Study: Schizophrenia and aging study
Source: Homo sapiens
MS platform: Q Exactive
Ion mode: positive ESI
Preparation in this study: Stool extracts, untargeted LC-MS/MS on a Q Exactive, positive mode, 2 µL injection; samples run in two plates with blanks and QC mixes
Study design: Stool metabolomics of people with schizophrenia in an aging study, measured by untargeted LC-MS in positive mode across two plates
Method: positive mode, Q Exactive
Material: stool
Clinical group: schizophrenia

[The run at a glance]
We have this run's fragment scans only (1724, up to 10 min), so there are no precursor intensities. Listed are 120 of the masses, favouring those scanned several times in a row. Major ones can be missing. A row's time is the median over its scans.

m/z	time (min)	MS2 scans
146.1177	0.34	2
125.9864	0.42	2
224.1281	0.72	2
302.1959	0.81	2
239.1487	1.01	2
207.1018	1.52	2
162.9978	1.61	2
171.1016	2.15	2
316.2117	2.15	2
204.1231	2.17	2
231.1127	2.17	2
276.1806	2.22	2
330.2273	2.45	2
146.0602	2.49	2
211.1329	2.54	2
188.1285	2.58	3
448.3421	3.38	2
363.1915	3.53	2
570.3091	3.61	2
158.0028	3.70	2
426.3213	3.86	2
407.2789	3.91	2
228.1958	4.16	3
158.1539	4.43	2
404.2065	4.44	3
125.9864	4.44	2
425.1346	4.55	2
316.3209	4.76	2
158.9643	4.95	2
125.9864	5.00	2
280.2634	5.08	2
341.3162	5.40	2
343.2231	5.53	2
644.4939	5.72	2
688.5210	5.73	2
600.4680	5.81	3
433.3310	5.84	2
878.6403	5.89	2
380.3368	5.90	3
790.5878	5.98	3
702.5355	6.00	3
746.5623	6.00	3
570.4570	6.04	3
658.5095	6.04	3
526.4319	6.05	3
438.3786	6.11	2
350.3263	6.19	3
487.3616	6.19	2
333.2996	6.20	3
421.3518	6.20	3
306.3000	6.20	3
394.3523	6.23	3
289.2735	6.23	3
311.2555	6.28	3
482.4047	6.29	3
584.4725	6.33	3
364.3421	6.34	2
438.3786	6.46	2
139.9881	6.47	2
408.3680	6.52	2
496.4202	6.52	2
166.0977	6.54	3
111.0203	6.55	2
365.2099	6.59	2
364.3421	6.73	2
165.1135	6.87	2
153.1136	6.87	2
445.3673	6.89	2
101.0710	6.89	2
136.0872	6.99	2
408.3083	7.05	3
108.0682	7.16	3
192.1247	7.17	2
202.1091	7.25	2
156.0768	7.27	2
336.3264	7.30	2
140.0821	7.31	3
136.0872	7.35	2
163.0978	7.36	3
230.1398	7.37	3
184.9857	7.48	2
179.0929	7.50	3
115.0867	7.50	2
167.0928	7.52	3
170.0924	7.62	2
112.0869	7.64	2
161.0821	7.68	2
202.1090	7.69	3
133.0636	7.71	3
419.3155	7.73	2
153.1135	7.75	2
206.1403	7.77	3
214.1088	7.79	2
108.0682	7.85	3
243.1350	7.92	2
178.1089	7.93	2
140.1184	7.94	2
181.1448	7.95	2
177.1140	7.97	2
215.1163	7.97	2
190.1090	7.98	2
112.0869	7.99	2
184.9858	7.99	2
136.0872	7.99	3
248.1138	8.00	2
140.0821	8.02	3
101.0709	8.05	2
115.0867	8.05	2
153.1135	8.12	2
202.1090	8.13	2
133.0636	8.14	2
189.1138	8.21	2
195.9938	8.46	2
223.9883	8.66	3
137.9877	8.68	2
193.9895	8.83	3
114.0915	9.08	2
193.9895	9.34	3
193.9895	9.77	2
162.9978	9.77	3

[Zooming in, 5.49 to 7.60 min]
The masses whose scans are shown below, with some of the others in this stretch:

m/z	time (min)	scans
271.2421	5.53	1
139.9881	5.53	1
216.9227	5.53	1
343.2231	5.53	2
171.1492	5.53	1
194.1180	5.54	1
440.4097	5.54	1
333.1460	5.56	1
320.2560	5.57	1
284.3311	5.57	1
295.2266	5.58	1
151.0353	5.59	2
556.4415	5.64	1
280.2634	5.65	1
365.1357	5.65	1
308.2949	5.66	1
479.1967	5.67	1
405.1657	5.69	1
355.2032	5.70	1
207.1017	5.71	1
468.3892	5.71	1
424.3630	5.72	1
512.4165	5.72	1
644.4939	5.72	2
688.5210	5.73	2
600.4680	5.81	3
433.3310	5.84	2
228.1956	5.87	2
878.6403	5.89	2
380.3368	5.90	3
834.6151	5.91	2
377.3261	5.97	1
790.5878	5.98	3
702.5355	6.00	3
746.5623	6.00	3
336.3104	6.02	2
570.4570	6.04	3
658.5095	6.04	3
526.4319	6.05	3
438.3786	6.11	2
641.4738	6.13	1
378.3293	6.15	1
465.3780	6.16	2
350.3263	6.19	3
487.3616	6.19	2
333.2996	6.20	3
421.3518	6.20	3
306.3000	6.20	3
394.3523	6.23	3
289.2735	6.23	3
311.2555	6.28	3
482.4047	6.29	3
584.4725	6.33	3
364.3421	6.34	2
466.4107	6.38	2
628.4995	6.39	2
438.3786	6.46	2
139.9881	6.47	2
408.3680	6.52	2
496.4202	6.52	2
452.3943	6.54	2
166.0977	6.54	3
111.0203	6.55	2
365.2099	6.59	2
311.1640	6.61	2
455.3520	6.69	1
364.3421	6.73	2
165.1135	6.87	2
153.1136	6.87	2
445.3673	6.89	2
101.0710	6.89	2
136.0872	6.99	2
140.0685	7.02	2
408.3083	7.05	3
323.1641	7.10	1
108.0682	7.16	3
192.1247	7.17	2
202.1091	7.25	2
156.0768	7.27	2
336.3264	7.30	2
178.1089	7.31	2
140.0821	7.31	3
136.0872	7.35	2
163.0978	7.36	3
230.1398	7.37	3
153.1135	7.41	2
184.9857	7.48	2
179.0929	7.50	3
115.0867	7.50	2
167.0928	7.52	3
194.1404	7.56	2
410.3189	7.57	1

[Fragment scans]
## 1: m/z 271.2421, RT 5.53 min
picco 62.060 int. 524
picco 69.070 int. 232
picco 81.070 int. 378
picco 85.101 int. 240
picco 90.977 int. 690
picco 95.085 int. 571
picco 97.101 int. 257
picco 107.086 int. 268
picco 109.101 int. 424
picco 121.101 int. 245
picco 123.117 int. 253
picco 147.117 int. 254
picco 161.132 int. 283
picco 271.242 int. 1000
The ion is C20H31+.
Assigned peaks:
  69.070: C5H9+
  81.070: C6H9+
  85.101: C6H13+
  95.085: C7H11+
  97.101: C7H13+
  107.086: C8H11+
  109.101: C8H13+
  121.101: C9H13+
  123.117: C9H15+
  147.117: C11H15+
  161.132: C12H17+
  271.242: precursor

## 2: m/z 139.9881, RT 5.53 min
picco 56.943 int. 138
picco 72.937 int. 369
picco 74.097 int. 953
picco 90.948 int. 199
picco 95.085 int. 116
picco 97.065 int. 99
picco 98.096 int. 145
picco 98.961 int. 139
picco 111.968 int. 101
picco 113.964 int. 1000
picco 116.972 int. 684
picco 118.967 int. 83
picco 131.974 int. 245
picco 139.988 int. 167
Likely inorganic or metal-containing ion. A better scan would help confirm this.

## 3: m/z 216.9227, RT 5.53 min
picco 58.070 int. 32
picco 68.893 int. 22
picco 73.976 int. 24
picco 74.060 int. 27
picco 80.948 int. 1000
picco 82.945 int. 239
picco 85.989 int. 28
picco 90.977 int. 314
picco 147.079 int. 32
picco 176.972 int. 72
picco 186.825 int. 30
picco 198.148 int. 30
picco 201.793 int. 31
Probably not a sample metabolite as such: salt cluster ion, C2O2ClF3Na3+.

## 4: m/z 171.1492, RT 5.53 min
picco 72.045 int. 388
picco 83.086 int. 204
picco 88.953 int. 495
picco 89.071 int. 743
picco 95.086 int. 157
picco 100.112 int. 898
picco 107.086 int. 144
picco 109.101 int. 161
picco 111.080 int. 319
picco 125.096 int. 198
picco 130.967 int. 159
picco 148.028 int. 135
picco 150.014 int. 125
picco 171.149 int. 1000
C9H19N2O+; most likely C9H18N2O as [M+H]+. No structure assigned.
Assigned peaks:
  72.045: C3H6NO+ loss of C6H13N
  83.086: C6H11+ loss of C3H8N2O
  89.071: C3H9N2O+ loss of C6H10
  95.086: C7H11+ loss of C2H8N2O
  100.112: C6H14N+ loss of C3H5NO
  107.086: C8H11+
  109.101: C8H13+ loss of CH6N2O
  111.080: C7H11O+ loss of C2H8N2
  125.096: C8H13O+ loss of CH6N2
  171.149: precursor
Chance of each structure for C9H18N2O [M+H]+:
  0.04 3-amino-N-cyclohexylpropanamide, NCCC(=O)NC1CCCCC1
  0.04 1-Cyclohexyl-3-ethylurea, CCNC(=O)NC1CCCCC1
  0.03 2-amino-N-cyclohexylpropanamide, CC(N)C(=O)NC1CCCCC1
  0.89 something else

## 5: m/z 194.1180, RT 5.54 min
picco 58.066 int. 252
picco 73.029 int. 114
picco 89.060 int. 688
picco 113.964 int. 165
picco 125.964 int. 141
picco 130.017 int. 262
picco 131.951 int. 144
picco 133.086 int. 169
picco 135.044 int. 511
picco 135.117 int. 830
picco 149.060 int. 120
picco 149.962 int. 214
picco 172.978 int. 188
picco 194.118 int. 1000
C11H16NO2+; most likely C11H15NO2 as [M+H]+. No structure assigned. A better scan would help confirm this.
Assigned peaks:
  58.066: C3H8N+
  73.029: C3H5O2+
  135.044: C8H7O2+ loss of C3H9N
  135.117: C10H15+ loss of CHNO2
  149.060: C9H9O2+ loss of C2H7N
  194.118: precursor

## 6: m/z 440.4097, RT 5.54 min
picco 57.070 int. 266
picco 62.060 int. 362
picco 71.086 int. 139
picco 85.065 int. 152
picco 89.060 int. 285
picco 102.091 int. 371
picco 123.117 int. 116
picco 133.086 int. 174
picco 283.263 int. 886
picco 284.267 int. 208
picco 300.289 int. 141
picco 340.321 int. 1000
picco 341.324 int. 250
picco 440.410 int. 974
C27H54NO3+; most likely C27H53NO3 as [M+H]+. No structure assigned.
Assigned peaks:
  57.070: C4H9+
  62.060: C2H8NO+
  71.086: C5H11+
  85.065: C5H9O+
  102.091: C5H12NO+
  123.117: C9H15+
  283.263: C18H35O2+
  300.289: C18H38NO2+
  340.321: C21H42NO2+
  440.410: precursor
Chance of each structure for C27H53NO3 [M+H]+:
  0.13 CCCCCCCCCCCCCCCC(=O)OCCN1C(C)(C)CC(O)CC1(C)C (in silico)
  0.87 something else

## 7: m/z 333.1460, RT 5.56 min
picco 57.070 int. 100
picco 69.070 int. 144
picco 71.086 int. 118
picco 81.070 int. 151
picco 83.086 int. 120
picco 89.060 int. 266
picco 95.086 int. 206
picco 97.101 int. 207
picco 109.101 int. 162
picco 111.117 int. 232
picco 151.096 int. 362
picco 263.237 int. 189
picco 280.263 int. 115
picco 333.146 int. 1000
Best ion formula, uncertain: C17H26KO4+.
Assigned peaks:
  57.070: C4H9+
  69.070: C5H9+
  71.086: C5H11+
  81.070: C6H9+
  83.086: C6H11+
  95.086: C7H11+
  97.101: C7H13+
  109.101: C8H13+
  111.117: C8H15+
  151.096: C6H15O4+
  333.146: precursor

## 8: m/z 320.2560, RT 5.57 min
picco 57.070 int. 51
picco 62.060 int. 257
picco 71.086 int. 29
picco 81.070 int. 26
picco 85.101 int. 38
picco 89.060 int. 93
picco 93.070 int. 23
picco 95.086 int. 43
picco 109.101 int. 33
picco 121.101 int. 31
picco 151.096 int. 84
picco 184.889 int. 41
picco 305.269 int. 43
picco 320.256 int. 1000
A weak lead: NAE 16:1, C18H35NO2, [M+Na]+.
Assigned peaks:
  57.070: C4H9+
  62.060: C2H8NO+
  71.086: C5H11+
  81.070: C6H9+
  85.101: C6H13+
  93.070: C7H9+
  95.086: C7H11+
  109.101: C8H13+
  121.101: C9H13+
  320.256: precursor

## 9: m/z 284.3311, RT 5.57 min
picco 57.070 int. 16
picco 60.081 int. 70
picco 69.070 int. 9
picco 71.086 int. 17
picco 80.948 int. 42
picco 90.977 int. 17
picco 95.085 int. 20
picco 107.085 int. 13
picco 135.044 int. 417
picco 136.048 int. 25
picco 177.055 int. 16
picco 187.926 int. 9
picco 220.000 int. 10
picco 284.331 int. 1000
Best ion formula, uncertain: C19H42N+. The call may need more than this one scan.

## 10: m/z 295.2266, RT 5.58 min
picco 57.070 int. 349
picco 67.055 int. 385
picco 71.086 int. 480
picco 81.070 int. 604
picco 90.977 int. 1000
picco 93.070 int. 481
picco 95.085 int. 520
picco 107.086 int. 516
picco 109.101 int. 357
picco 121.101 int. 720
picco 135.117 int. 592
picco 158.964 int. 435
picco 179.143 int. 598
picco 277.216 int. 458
C18H31O3+; most likely C18H30O3 as [M+H]+. No structure assigned.
Assigned peaks:
  57.070: C4H9+
  67.055: C5H7+
  71.086: C5H11+
  81.070: C6H9+
  93.070: C7H9+
  95.085: C7H11+
  107.086: C8H11+
  109.101: C8H13+
  121.101: C9H13+
  135.117: C10H15+
  179.143: C12H19O+
  277.216: C18H29O2+ loss of H2O

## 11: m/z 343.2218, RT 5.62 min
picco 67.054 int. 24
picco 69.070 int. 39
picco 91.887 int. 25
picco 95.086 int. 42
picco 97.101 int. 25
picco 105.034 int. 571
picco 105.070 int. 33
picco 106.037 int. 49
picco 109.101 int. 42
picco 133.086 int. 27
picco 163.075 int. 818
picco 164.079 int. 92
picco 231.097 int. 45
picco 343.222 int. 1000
By mass alone: 109.101 C8H13+, 95.086 C7H11+. Formula candidates: C17H31N2O5+, score 0.11. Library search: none.

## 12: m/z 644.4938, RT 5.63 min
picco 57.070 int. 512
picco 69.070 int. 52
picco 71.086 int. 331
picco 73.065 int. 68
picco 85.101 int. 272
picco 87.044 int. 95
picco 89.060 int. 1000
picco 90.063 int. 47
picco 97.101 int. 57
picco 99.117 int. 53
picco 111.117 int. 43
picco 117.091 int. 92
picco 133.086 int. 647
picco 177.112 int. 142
Tentatively CCCCCCCCCCCCOCCOCCOCCOCCOCCOCCOCCOCCOCCOCCO or a related isomer (C32H66O11, [M+NH4]+).
Assigned peaks:
  57.070: C4H9+
  69.070: C5H9+
  71.086: C5H11+
  73.065: C4H9O+
  85.101: C6H13+
  87.044: C4H7O2+
  89.060: C4H9O2+
  97.101: C7H13+
  99.117: C7H15+
  111.117: C8H15+
  117.091: C6H13O2+
  133.086: C6H13O3+
  177.112: C8H17O4+

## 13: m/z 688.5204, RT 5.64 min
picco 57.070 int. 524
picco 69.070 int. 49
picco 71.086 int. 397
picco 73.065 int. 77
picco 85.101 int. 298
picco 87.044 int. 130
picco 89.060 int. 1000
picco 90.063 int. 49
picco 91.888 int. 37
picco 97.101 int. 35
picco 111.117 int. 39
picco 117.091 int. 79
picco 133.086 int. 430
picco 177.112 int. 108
Tentatively CCCCCCCCCCCCOCCOCCOCCOCCOCCOCCOCCOCCOCCOCCOCCO or a related isomer (C34H70O12, [M+NH4]+).
Assigned peaks:
  57.070: C4H9+
  69.070: C5H9+
  71.086: C5H11+
  73.065: C4H9O+
  85.101: C6H13+
  87.044: C4H7O2+
  89.060: C4H9O2+
  117.091: C6H13O2+
  133.086: C6H13O3+
  177.112: C8H17O4+

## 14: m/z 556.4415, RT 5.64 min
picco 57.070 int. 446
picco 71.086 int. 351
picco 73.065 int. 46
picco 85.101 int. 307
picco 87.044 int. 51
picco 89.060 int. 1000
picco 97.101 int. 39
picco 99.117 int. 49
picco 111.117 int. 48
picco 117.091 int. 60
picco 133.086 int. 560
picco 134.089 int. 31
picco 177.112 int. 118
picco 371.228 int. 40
Likely Octaethylene glycol monododecyl ether, CCCCCCCCCCCCOCCOCCOCCOCCOCCOCCOCCOCCO or a close isomer (C28H58O9, [M+NH4]+). Class: Organooxygen compounds.
Assigned peaks:
  57.070: C4H9+
  71.086: C5H11+
  73.065: C4H9O+
  85.101: C6H13+
  87.044: C4H7O2+
  89.060: C4H9O2+
  99.117: C7H15+
  111.117: C8H15+
  117.091: C6H13O2+
  133.086: C6H13O3+
  177.112: C8H17O4+

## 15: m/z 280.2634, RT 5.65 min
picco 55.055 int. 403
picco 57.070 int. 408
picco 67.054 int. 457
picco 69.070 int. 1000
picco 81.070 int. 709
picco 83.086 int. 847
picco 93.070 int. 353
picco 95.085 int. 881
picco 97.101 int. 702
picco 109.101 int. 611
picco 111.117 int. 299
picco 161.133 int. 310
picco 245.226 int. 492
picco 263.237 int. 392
The ion is C18H34NO+.
Assigned peaks:
  55.055: C4H7+
  57.070: C4H9+
  67.054: C5H7+
  69.070: C5H9+
  81.070: C6H9+
  83.086: C6H11+
  93.070: C7H9+
  95.085: C7H11+
  97.101: C7H13+
  109.101: C8H13+
  111.117: C8H15+
  245.226: C18H29+ loss of H2O + NH3
  263.237: C18H31O+ loss of NH3

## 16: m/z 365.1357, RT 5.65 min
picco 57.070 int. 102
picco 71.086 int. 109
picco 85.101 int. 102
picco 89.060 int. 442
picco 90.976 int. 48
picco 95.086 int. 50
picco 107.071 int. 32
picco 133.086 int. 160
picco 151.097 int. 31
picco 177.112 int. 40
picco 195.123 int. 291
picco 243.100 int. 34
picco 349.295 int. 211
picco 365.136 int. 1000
Tentatively Di(propylene glycol) dibenzoate, CC(COCC(C)OC(=O)c1ccccc1)OC(=O)c1ccccc1 or a related isomer (C20H22O5, [M+Na]+).
Assigned peaks:
  57.070: C4H9+
  71.086: C5H11+
  85.101: C6H13+
  95.086: C7H11+
  107.071: C4H11O3+
  151.097: C6H15O4+
  243.100: C13H16NaO3+
  365.136: precursor
Chance of each structure for C20H22O5 [M+Na]+:
  0.12 Di(propylene glycol) dibenzoate, CC(COCC(C)OC(=O)c1ccccc1)OC(=O)c1ccccc1
  0.05 3-(3-benzoyloxypropoxy)propyl benzoate, O=C(OCCCOCCCOC(=O)c1ccccc1)c1ccccc1
  0.83 something else

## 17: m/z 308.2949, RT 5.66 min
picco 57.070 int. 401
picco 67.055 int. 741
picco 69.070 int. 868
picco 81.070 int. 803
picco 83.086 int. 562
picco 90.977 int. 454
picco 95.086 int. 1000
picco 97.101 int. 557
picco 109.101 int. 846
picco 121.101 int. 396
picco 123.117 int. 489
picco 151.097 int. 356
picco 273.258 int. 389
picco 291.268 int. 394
A weak lead: FA 20:2 amide, C20H37NO, [M+H]+.
Assigned peaks:
  57.070: C4H9+
  67.055: C5H7+
  69.070: C5H9+
  81.070: C6H9+
  83.086: C6H11+
  95.086: C7H11+
  97.101: C7H13+
  109.101: C8H13+
  121.101: C9H13+
  123.117: C9H15+
  273.258: C20H33+ loss of H2O + NH3
  291.268: C20H35O+ loss of NH3

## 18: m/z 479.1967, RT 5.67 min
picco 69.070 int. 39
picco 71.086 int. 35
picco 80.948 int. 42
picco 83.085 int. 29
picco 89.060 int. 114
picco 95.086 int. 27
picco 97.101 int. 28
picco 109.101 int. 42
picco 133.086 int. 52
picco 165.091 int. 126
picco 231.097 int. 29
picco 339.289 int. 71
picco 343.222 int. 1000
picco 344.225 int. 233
By mass alone: 165.091 C10H13O2+, 133.086 C6H13O3+, 89.060 C4H9O2+. No formula scored well. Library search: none.

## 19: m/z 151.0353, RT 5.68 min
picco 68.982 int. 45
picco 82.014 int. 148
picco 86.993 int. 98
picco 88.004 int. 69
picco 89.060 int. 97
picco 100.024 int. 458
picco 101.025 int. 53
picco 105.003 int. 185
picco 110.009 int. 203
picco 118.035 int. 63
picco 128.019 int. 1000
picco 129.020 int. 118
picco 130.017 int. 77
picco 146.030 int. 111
Probably not a sample metabolite as such: magnesium adduct ion, MgC5H7N2O2+.

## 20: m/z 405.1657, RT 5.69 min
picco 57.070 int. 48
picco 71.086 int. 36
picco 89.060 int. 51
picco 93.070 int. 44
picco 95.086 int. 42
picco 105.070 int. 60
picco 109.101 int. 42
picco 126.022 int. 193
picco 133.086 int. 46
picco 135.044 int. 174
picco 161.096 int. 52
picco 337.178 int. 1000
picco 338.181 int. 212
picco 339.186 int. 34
By mass alone: 105.070 C8H9+, 89.060 C4H9O2+. No formula scored well. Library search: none.

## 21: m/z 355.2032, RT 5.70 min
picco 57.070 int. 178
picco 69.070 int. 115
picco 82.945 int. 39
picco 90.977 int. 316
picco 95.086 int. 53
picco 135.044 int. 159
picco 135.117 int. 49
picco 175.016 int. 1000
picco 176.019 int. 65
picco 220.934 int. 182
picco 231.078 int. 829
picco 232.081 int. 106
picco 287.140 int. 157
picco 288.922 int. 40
Best ion formula, uncertain: C21H32KO2+. Another ion of the same compound would help confirm this.
Assigned peaks:
  57.070: C4H9+
  69.070: C5H9+
  95.086: C7H11+
  135.044: C8H7O2+
  135.117: C10H15+
  175.016: C8H8KO2+
  231.078: C12H16KO2+
  287.140: C16H24KO2+ loss of C5H8

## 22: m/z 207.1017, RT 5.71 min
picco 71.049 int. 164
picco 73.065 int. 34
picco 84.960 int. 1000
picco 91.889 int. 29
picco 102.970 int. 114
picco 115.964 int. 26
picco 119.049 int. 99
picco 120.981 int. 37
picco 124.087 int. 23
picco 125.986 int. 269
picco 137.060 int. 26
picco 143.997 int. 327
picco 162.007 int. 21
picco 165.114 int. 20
Probably not a sample metabolite as such: calcium adduct ion, CaC6H19N2O3+.

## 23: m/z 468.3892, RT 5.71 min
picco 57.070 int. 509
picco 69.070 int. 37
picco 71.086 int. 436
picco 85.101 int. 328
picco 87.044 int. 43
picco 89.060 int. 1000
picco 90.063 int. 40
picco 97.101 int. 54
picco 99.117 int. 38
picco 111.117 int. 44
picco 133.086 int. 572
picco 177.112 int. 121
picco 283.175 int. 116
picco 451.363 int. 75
Tentatively Hexaethylene glycol monododecyl ether, CCCCCCCCCCCCOCCOCCOCCOCCOCCOCCO or a related isomer (C24H50O7, [M+NH4]+).
Assigned peaks:
  57.070: C4H9+
  71.086: C5H11+
  85.101: C6H13+
  87.044: C4H7O2+
  97.101: C7H13+
  111.117: C8H15+
  283.175: C12H27O7+
  451.363: C24H51O7+ loss of NH3

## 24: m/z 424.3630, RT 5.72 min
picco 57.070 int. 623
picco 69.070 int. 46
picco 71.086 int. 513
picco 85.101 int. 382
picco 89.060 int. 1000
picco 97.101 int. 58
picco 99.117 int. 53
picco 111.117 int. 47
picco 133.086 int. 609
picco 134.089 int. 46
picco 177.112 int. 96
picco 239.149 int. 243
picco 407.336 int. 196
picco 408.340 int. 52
Tentatively Laureth-5, CCCCCCCCCCCCOCCOCCOCCOCCOCCO or a related isomer (C22H46O6, [M+NH4]+).
Assigned peaks:
  57.070: C4H9+
  69.070: C5H9+
  71.086: C5H11+
  85.101: C6H13+
  97.101: C7H13+
  99.117: C7H15+
  111.117: C8H15+
  239.149: C10H23O6+
  407.336: C22H47O6+ loss of NH3

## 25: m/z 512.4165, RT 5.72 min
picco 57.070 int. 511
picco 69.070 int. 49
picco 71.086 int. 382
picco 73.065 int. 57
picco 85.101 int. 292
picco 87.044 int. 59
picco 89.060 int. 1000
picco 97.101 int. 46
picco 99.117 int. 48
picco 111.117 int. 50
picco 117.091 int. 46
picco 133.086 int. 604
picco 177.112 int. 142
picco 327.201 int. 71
Tentatively Dodecylheptaglycol, CCCCCCCCCCCCOCCOCCOCCOCCOCCOCCOCCO or a related isomer (C26H54O8, [M+NH4]+).
Assigned peaks:
  57.070: C4H9+
  69.070: C5H9+
  71.086: C5H11+
  73.065: C4H9O+
  85.101: C6H13+
  87.044: C4H7O2+
  89.060: C4H9O2+
  97.101: C7H13+
  99.117: C7H15+
  111.117: C8H15+
  117.091: C6H13O2+
  133.086: C6H13O3+
  177.112: C8H17O4+
  327.201: C14H31O8+

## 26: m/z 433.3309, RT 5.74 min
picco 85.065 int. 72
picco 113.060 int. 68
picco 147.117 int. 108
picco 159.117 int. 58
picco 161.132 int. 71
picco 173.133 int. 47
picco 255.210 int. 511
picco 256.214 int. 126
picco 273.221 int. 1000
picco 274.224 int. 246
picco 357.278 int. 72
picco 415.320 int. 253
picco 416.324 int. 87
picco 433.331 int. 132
Tentatively Barbourgenin, CC1C2C(CC3C4CCC5CC(O)CCC5(C)C4CCC32C)OC12CCC(CO)CO2 or a related isomer (C27H44O4, [M+H]+).
Assigned peaks:
  85.065: C5H9O+
  113.060: C6H9O2+
  147.117: C11H15+
  159.117: C12H15+
  161.132: C12H17+
  173.133: C13H17+
  255.210: C19H27+
  273.221: C19H29O+
  357.278: C24H37O2+ loss of C3H8O2
  415.320: C27H43O3+ loss of H2O
  433.331: precursor

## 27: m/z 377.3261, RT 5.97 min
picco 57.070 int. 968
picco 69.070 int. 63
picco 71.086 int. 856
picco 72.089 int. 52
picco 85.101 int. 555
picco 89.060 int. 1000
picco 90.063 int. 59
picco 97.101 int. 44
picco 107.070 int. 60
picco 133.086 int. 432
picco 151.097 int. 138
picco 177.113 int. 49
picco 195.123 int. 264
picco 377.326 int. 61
Tentatively 2-[2-[2-(2-tridecoxyethoxy)ethoxy]ethoxy]ethanol, CCCCCCCCCCCCCOCCOCCOCCOCCO or a related isomer (C21H44O5, [M+H]+).
Assigned peaks:
  57.070: C4H9+
  69.070: C5H9+
  71.086: C5H11+
  85.101: C6H13+
  97.101: C7H13+
  107.070: C4H11O3+
  151.097: C6H15O4+
  195.123: C8H19O5+
  377.326: precursor

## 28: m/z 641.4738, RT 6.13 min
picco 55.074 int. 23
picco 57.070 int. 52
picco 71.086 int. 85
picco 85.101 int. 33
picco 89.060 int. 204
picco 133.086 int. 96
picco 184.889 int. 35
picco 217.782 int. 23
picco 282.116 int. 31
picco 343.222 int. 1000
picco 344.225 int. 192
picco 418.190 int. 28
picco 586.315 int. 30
By mass alone: 133.086 C6H13O3+, 89.060 C4H9O2+, 71.086 C5H11+, 57.070 C4H9+. No formula scored well. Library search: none.

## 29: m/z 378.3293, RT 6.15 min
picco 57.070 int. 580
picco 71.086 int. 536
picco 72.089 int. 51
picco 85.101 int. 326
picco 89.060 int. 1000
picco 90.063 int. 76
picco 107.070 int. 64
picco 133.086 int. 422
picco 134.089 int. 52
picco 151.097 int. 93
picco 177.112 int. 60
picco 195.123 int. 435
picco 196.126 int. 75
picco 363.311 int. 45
Tentatively 2-[2-[2-(2-tridecoxyethoxy)ethoxy]ethoxy]ethanol, CCCCCCCCCCCCCOCCOCCOCCOCCO or a related isomer (C21H44O5, [M+H]+). What was isolated is the M+1 isotope of that ion.

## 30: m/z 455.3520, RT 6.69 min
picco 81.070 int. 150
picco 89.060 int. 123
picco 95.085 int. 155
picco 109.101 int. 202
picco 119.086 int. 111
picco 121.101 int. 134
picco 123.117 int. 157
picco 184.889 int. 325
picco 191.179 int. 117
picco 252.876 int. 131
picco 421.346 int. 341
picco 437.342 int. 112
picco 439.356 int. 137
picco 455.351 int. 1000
The ion is C30H47O3+.
Assigned peaks:
  81.070: C6H9+
  95.085: C7H11+
  109.101: C8H13+
  119.086: C9H11+
  121.101: C9H13+
  123.117: C9H15+
  191.179: C14H23+
  437.342: C30H45O2+ loss of H2O
  455.351: precursor

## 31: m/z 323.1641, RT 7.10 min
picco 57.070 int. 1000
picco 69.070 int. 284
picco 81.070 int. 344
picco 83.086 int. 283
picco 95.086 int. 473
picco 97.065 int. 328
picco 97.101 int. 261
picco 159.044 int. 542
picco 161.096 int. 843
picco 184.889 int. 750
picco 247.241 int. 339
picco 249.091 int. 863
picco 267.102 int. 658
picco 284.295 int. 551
Best ion formula, uncertain: C21H23O3+.
Assigned peaks:
  57.070: C4H9+
  69.070: C5H9+
  81.070: C6H9+
  83.086: C6H11+
  95.086: C7H11+
  97.065: C6H9O+
  97.101: C7H13+
  159.044: C10H7O2+
  161.096: C11H13O+
  249.091: C17H13O2+ loss of C4H10O
  267.102: C17H15O3+ loss of C4H8

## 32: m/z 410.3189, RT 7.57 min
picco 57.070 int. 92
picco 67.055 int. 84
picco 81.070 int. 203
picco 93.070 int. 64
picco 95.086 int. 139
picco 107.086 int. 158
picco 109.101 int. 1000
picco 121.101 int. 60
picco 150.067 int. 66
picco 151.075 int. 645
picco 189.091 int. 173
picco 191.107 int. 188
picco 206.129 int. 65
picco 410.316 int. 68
By mass alone: 151.075 C9H11O2+, 121.101 C9H13+, 109.101 C8H13+, 107.086 C8H11+, 95.086 C7H11+, 93.070 C7H9+, 81.070 C6H9+, 67.055 C5H7+, 57.070 C4H9+. No formula scored well. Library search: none. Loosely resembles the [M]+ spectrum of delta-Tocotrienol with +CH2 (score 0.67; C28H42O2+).

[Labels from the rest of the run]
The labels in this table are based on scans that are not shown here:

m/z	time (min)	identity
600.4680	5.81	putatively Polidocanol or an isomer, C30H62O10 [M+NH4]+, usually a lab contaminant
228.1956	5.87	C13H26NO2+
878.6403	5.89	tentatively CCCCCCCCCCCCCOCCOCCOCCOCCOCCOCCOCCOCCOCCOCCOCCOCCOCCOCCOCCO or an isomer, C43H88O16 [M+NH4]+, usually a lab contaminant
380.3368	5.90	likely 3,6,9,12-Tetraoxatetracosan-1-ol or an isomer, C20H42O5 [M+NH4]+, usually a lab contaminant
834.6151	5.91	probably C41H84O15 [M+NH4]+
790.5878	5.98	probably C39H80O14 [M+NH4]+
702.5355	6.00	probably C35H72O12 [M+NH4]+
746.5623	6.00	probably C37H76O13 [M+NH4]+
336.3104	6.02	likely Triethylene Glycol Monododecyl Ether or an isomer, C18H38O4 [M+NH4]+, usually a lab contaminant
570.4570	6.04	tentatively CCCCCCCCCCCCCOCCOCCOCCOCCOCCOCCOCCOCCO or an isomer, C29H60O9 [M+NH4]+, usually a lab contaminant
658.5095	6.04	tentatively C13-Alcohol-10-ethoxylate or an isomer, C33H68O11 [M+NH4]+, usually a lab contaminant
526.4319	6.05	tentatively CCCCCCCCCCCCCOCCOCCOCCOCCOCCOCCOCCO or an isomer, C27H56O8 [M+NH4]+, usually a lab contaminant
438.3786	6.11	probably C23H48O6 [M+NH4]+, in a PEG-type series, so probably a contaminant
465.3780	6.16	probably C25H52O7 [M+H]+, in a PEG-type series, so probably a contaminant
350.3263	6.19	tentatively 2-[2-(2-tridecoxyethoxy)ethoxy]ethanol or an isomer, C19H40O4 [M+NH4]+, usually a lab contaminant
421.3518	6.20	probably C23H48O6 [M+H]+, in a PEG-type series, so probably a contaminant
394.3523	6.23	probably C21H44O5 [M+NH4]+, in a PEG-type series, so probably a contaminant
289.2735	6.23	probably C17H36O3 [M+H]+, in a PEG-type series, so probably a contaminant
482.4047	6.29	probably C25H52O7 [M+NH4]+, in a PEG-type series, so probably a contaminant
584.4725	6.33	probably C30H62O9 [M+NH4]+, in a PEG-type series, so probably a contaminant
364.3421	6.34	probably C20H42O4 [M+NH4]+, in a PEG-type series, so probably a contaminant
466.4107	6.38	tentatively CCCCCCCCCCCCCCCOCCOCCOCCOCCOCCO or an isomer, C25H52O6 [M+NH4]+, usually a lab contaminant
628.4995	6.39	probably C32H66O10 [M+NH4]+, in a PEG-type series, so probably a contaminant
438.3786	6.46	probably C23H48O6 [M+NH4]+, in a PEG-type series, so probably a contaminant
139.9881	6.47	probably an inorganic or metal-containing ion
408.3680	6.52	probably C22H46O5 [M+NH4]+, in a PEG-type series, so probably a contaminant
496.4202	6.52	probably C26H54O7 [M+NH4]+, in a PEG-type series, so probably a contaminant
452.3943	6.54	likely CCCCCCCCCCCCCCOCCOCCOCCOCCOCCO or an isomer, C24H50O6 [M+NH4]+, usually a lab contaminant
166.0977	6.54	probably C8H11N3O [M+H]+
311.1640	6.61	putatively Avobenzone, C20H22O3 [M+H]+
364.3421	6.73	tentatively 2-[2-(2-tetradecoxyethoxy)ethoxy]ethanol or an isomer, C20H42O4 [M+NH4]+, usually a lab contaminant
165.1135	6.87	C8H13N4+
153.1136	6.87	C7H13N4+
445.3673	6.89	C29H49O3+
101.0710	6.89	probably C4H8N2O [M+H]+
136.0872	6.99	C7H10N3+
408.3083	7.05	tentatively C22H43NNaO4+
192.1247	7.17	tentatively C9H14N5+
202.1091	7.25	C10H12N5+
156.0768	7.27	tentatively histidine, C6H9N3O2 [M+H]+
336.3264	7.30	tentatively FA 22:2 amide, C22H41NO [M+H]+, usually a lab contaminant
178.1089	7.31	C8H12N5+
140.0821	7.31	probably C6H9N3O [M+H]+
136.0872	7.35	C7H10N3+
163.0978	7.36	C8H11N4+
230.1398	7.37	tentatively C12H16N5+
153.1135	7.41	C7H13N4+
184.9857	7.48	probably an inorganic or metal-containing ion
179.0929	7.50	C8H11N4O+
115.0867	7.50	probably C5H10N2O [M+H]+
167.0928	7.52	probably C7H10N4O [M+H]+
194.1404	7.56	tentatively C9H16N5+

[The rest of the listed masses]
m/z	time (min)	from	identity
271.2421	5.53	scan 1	C20H31+
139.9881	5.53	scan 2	probably an inorganic or metal-containing ion
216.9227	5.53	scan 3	probably a salt cluster ion
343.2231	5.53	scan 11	unknown
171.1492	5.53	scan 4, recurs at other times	probably C9H18N2O [M+H]+ (perhaps background, or a peak's tail)
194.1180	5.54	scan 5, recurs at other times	probably C11H15NO2 [M+H]+ (perhaps background, or a peak's tail)
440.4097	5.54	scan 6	probably C27H53NO3 [M+H]+
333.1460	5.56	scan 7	tentatively C17H26KO4+
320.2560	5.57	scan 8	tentatively NAE 16:1, C18H35NO2 [M+Na]+
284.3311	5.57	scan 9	tentatively C19H42N+
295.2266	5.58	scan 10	probably C18H30O3 [M+H]+
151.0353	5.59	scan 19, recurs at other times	probably a magnesium adduct ion (perhaps background, or a peak's tail)
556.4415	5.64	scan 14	likely Octaethylene glycol monododecyl ether or an isomer, C28H58O9 [M+NH4]+, usually a lab contaminant
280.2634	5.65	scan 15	C18H34NO+
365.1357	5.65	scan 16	tentatively Di(propylene glycol) dibenzoate or an isomer, C20H22O5 [M+Na]+, usually a lab contaminant
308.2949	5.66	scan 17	tentatively FA 20:2 amide, C20H37NO [M+H]+
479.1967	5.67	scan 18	unknown
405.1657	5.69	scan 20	unknown
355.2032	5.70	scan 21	tentatively C21H32KO2+
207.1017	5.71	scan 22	probably a calcium adduct ion
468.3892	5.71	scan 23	tentatively Hexaethylene glycol monododecyl ether or an isomer, C24H50O7 [M+NH4]+, usually a lab contaminant
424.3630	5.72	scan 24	tentatively Laureth-5 or an isomer, C22H46O6 [M+NH4]+, usually a lab contaminant
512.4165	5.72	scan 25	tentatively Dodecylheptaglycol or an isomer, C26H54O8 [M+NH4]+, usually a lab contaminant
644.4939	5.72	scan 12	tentatively CCCCCCCCCCCCOCCOCCOCCOCCOCCOCCOCCOCCOCCOCCO or an isomer, C32H66O11 [M+NH4]+, usually a lab contaminant
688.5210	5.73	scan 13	tentatively CCCCCCCCCCCCOCCOCCOCCOCCOCCOCCOCCOCCOCCOCCOCCO or an isomer, C34H70O12 [M+NH4]+, usually a lab contaminant
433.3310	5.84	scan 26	tentatively Barbourgenin or an isomer, C27H44O4 [M+H]+
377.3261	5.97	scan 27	tentatively 2-[2-[2-(2-tridecoxyethoxy)ethoxy]ethoxy]ethanol or an isomer, C21H44O5 [M+H]+, usually a lab contaminant
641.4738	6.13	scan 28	unknown
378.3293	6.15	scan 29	perhaps an isotope peak of C21H45O5+
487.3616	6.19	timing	probably [M+Na]+ of the molecule that gives 465.3780 (C25H52O7), in a PEG-type series, so probably a contaminant
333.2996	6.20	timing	probably [M+H]+ of the molecule that gives 350.3263 (tentatively 2-[2-(2-tridecoxyethoxy)ethoxy]ethanol or an isomer), usually a lab contaminant
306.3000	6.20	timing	probably [M+NH4]+ of the molecule that gives 289.2735 (C17H36O3), in a PEG-type series, so probably a contaminant
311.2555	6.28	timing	probably [M+Na]+ of the molecule that gives 289.2735 (C17H36O3), in a PEG-type series, so probably a contaminant
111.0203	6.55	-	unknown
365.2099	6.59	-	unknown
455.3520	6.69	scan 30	C30H47O3+
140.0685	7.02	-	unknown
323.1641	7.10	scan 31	tentatively C21H23O3+
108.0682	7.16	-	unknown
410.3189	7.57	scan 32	unknown

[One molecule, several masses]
- At 6.16 min, 2 masses probably come from one molecule, C25H52O7, in a PEG-type series, so probably a contaminant: 465.3780 [M+H]+ and 487.3616 [M+Na]+.
- At 6.19 min, 2 masses probably come from one molecule, tentatively 2-[2-(2-tridecoxyethoxy)ethoxy]ethanol or an isomer (C19H40O4), usually a lab contaminant: 350.3263 [M+NH4]+ and 333.2996 [M+H]+.
- At 6.23 min, 3 masses probably come from one molecule, C17H36O3, in a PEG-type series, so probably a contaminant: 289.2735 [M+H]+, 311.2555 [M+Na]+ and 306.3000 [M+NH4]+.